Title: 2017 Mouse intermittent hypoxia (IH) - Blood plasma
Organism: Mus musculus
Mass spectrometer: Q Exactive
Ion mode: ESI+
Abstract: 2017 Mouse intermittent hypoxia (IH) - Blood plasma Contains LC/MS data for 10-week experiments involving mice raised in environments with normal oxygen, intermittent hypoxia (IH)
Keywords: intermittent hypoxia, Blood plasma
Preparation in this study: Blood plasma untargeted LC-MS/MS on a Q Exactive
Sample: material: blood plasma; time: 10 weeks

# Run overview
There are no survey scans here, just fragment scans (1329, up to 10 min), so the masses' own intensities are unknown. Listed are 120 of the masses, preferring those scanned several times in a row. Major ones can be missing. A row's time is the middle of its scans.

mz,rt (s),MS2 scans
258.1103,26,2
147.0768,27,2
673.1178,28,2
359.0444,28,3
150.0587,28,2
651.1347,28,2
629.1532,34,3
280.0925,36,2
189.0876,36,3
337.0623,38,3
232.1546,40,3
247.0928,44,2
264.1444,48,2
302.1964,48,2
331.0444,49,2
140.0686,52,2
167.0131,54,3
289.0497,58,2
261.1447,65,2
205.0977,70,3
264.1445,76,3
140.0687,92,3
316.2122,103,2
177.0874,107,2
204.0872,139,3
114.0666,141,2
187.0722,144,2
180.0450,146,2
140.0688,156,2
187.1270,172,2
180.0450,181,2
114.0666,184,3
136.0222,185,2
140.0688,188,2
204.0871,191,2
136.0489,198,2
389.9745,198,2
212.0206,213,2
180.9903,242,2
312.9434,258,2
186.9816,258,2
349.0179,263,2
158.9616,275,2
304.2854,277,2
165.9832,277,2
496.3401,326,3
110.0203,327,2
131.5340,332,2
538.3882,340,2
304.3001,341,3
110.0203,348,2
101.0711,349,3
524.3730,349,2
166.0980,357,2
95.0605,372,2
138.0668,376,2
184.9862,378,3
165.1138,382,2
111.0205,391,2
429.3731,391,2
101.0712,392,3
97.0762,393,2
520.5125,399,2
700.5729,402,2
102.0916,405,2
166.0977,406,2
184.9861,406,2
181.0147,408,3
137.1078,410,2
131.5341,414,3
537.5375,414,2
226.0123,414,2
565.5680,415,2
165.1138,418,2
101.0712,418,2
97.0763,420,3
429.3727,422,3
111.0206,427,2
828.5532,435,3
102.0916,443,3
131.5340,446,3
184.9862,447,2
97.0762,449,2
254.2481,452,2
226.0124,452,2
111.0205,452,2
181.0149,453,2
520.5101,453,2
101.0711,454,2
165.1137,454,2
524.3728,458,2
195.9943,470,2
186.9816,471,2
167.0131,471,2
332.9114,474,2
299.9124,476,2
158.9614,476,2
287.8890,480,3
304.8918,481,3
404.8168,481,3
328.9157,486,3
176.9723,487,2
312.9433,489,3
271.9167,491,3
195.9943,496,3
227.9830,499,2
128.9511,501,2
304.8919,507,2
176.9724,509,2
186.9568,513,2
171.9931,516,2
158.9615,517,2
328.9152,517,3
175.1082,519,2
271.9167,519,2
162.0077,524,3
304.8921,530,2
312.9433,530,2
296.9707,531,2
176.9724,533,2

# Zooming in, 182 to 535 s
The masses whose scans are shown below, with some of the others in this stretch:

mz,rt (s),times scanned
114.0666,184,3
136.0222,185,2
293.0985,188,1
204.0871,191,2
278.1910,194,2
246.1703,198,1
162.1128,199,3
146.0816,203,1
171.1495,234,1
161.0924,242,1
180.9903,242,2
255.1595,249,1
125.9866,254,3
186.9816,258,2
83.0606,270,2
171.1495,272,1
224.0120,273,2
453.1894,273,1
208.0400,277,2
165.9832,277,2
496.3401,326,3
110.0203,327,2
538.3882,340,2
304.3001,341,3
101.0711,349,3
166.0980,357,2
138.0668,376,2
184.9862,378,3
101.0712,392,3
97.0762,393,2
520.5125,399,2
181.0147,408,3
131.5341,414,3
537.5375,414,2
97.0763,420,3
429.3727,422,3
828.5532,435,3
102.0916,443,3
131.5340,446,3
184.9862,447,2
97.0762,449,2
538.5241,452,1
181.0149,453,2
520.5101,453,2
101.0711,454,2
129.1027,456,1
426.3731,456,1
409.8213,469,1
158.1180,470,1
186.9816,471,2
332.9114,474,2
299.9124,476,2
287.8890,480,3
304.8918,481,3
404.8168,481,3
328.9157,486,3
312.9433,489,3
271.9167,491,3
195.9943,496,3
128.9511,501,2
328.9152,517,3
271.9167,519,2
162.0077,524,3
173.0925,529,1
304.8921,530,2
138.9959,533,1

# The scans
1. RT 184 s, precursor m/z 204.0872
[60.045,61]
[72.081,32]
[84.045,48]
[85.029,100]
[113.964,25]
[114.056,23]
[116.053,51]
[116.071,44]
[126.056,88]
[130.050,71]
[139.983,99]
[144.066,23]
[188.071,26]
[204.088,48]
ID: Peaks explained: 130.050 C5H8NO3+, 126.056 C6H8NO2+, 116.071 C5H10NO2+, 85.029 C4H5O2+, 84.045 C4H6NO+, 60.045 C2H6NO+. Ion formula C8H14NO5+; adduct and structure open.
Chance of each structure for C8H15NO6 [M+H-H2O]+:
- N-Acetyl-glucopyranosylamine, CC(=O)NC1OC(CO)C(O)C(O)C1O, p=0.11
- something else, p=0.89

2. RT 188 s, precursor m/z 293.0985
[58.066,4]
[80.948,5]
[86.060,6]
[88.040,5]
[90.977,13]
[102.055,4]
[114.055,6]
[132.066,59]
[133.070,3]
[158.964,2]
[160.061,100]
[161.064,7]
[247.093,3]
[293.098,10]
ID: Level 2: EDTA | C10H16N2O8 | [M+H]+ | O=C(O)CN(CCN(CC(=O)O)CC(=O)O)CC(=O)O. Belongs to Carboxylic acids and derivatives.

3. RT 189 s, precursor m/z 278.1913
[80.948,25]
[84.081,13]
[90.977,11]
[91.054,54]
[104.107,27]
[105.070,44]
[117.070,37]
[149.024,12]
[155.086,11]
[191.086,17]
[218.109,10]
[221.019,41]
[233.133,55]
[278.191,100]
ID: Ion formula C20H24N+; adduct and structure open. Likely class: Dibenzocycloheptenes.

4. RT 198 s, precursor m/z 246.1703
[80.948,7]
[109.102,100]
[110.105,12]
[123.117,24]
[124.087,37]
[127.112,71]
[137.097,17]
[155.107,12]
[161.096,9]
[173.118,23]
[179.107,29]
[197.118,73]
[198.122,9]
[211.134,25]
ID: Ion C12H24NO4+, likely [M+NH4]+ of C12H20O4; structure open. Likely class: Keto acids and derivatives.

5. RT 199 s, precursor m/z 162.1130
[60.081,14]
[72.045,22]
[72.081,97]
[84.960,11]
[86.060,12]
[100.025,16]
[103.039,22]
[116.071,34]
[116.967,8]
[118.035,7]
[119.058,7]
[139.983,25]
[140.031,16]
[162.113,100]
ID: Assigned ions: 116.071 C5H10NO2+, 103.039 C4H7O3+, 72.081 C4H10N+, 72.045 C3H6NO+. Ion formula C7H16NO3+; adduct and structure open.

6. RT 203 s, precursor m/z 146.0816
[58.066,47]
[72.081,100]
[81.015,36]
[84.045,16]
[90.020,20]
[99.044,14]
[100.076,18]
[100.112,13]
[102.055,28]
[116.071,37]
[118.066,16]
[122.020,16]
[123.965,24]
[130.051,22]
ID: Fragment formulas: 116.071 C5H10NO2+, 102.055 C4H8NO2+, 72.081 C4H10N+, 58.066 C3H8N+. Ion C6H12NO3+, likely [M+H]+ of C6H11NO3; structure open. Likely class: Carboxylic acids and derivatives.
Chance of each structure for C6H11NO3 [M+H]+:
- N-Isobutyrylglycine, CC(C)C(=O)NCC(=O)O, p=0.06
- N-butyrylglycine, CCCC(=O)NCC(=O)O, p=0.04
- 2-acetamidobutanoic acid, CCC(NC(C)=O)C(=O)O, p=0.03
- something else, p=0.87

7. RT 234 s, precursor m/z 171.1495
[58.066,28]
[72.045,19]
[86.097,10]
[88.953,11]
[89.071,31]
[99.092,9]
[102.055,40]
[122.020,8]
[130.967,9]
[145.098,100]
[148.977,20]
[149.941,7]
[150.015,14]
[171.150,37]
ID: Best ion formula, uncertain: C9H19N2O+. This scan alone may not settle the call. Much of the strong signal is not assigned to this ion.

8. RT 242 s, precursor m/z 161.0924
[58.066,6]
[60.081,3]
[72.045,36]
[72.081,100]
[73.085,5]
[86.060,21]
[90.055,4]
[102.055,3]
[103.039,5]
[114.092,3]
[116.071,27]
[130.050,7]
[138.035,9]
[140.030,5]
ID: Losses from the precursor: CH3NO to 116.071, C2H5NO2 to 86.060. Fragment formulas: 130.050 C5H8NO3+, 116.071 C5H10NO2+, 86.060 C4H8NO+, 72.081 C4H10N+, 72.045 C3H6NO+, 58.066 C3H8N+. Ion C6H13N2O3+, likely [M+H]+ of C6H12N2O3; structure open.
Chance of each structure for C6H12N2O3 [M+H]+:
- alanyl-L-alanine, CC(N)C(=O)NC(C)C(=O)O, p=0.12
- beta-Ala-Ala, CC(NC(=O)CCN)C(=O)O, p=0.03
- something else, p=0.85

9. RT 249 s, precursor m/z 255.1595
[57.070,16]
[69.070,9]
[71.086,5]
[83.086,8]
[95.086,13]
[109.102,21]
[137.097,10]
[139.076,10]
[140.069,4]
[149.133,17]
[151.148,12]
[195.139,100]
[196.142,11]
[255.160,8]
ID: Losses from the precursor: C2H4O2 to 195.139, C6H10O4 to 109.102. Assigned product ions: 195.139 C12H19O2+, 149.133 C11H17+, 109.102 C8H13+. Ion C14H23O4+, likely [M+H]+ of C14H22O4; structure open.

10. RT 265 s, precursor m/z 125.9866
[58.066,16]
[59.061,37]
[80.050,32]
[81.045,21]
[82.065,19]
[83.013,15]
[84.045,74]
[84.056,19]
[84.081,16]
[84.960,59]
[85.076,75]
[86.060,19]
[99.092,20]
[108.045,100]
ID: No confident formula. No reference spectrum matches.

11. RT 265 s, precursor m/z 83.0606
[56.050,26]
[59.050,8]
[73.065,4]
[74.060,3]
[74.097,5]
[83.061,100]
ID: Losses from the precursor: HCN to 56.050. Tentatively Fomepizole, Cc1cn[nH]c1 (C4H6N2, [M+H]+). Likely class: Azoles.
Chance of each structure for C4H6N2 [M+H]+:
- Fomepizole, Cc1cn[nH]c1, p=0.62
- something else, p=0.38

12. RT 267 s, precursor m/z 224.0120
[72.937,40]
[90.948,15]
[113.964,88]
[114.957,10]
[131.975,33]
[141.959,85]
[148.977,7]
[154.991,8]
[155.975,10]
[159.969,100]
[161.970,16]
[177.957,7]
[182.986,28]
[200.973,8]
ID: Likely inorganic or metal-containing ion.

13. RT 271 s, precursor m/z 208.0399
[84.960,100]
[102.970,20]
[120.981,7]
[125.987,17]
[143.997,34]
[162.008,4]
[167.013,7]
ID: Probably not a sample metabolite as such: calcium adduct ion, CaC7H10N3O2+.

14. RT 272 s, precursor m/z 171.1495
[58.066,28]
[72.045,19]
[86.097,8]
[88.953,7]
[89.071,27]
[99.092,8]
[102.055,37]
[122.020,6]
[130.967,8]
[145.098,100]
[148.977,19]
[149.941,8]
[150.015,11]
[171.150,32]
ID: Best ion formula, uncertain: C9H19N2O+. This scan alone may not settle the call. Much of the strong signal is not assigned to this ion.

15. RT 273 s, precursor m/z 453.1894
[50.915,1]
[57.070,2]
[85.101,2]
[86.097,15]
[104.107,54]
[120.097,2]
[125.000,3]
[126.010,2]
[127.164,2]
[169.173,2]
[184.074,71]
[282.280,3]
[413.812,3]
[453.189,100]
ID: Fragments with one fitting formula: 104.107 C5H14NO+, 86.097 C5H12N+. Commonly read as 104.107 (choline), though other structures fit. No confident formula. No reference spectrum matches.

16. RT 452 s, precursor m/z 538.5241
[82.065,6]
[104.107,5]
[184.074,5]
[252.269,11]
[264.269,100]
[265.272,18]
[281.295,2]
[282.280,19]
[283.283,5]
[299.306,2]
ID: Assigned ions: 282.280 C18H36NO+, 264.269 C18H34N+, 252.269 C17H34N+, 82.065 C5H8N+. Likely the lipid Cer 34:1;O2 (C34H67NO3, [M+H]+).

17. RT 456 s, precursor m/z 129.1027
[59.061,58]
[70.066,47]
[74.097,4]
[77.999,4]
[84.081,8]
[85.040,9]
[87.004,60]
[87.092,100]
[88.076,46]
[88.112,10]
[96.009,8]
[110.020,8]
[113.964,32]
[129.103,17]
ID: Losses from the precursor: C2H2O to 87.092. Fragments: 88.076 C4H10NO+, 87.092 C4H11N2+, 70.066 C4H8N+, 59.061 C2H7N2+. Best ion formula, uncertain: C6H13N2O+.

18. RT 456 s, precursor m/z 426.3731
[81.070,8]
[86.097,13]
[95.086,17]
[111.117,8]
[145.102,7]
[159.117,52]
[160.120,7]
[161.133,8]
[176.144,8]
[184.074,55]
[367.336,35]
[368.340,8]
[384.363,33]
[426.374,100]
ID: Losses from the precursor: C2H2O to 384.363. Fragments with one fitting formula: 161.133 C12H17+, 159.117 C12H15+, 111.117 C8H15+, 95.086 C7H11+, 86.097 C5H12N+. No confident formula. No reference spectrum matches.

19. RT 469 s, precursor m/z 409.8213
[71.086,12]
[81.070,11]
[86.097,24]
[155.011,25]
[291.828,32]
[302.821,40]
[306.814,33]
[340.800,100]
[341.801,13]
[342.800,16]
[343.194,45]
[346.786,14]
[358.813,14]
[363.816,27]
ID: Likely inorganic or metal-containing ion.

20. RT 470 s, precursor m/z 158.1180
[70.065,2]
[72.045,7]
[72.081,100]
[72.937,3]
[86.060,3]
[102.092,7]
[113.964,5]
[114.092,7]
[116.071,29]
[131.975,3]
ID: Losses from the precursor: C3H6 to 116.071. Assigned product ions: 116.071 C5H10NO2+, 72.081 C4H10N+, 72.045 C3H6NO+. Best ion formula, uncertain: C8H16NO2+.

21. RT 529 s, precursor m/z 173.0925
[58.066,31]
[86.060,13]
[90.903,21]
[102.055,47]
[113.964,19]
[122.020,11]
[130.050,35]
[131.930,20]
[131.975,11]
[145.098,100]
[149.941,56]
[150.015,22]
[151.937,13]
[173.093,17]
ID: Losses from the precursor: CO to 145.098. Assigned product ions: 145.098 C6H13N2O2+, 130.050 C5H8NO3+, 102.055 C4H8NO2+, 86.060 C4H8NO+, 58.066 C3H8N+. Best ion formula, uncertain: C7H13N2O3+. Likely class: Carboxylic acids and derivatives.

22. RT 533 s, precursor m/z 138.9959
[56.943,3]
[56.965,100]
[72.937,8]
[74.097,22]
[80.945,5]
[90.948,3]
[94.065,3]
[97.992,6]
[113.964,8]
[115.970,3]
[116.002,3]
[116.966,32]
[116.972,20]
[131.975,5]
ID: Likely inorganic or metal-containing ion.

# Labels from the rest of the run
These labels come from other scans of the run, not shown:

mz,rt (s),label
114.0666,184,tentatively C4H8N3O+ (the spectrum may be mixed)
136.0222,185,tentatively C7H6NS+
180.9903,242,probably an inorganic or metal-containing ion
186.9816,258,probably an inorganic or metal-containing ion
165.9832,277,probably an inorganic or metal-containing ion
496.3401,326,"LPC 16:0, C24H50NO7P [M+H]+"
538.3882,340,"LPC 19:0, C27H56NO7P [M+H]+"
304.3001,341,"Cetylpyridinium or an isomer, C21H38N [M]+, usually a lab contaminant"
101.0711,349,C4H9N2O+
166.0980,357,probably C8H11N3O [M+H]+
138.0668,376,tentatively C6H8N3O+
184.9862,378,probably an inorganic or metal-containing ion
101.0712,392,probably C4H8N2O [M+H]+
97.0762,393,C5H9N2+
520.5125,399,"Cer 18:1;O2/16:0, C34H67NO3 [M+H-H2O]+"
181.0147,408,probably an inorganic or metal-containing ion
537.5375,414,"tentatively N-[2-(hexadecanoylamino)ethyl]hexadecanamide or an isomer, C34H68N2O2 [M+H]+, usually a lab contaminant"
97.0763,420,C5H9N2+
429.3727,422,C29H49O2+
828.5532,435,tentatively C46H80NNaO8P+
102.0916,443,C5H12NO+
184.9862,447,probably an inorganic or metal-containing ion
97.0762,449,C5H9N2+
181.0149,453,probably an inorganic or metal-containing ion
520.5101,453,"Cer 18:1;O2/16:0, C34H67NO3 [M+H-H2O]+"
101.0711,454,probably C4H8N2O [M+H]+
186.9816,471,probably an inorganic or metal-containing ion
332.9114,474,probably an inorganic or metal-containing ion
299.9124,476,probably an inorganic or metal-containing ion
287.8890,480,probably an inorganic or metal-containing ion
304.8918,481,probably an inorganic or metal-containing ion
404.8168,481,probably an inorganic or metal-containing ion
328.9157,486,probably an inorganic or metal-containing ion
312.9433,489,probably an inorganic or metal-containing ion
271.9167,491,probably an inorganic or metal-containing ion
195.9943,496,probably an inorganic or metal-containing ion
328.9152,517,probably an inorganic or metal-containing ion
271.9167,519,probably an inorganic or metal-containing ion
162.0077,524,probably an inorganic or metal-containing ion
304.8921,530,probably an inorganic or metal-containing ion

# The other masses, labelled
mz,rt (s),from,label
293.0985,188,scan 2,"putatively EDTA, C10H16N2O8 [M+H]+, usually a lab contaminant"
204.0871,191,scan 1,C8H14NO5+
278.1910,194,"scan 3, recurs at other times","C20H24N+ (perhaps background, or a peak's tail)"
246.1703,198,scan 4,probably C12H20O4 [M+NH4]+
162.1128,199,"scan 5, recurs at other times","C7H16NO3+ (perhaps background, or a peak's tail)"
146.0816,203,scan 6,probably C6H11NO3 [M+H]+
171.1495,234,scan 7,tentatively C9H19N2O+ (the spectrum may be mixed)
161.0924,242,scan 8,probably C6H12N2O3 [M+H]+
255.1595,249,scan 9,probably C14H22O4 [M+H]+
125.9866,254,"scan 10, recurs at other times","unassigned (perhaps background, or a peak's tail)"
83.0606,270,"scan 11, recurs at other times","tentatively Fomepizole, C4H6N2 [M+H]+ (perhaps background, or a peak's tail)"
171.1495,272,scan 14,tentatively C9H19N2O+ (the spectrum may be mixed)
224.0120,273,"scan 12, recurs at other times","probably an inorganic or metal-containing ion (perhaps background, or a peak's tail)"
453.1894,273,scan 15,unassigned
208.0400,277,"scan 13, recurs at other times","probably a calcium adduct ion (perhaps background, or a peak's tail)"
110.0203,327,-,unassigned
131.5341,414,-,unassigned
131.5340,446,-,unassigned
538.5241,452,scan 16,"likely Cer 34:1;O2, C34H67NO3 [M+H]+"
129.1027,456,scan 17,tentatively C6H13N2O+
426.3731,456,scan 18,unassigned
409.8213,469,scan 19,probably an inorganic or metal-containing ion
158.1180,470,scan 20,tentatively C8H16NO2+
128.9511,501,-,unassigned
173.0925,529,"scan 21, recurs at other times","tentatively C7H13N2O3+ (perhaps background, or a peak's tail)"
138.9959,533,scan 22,probably an inorganic or metal-containing ion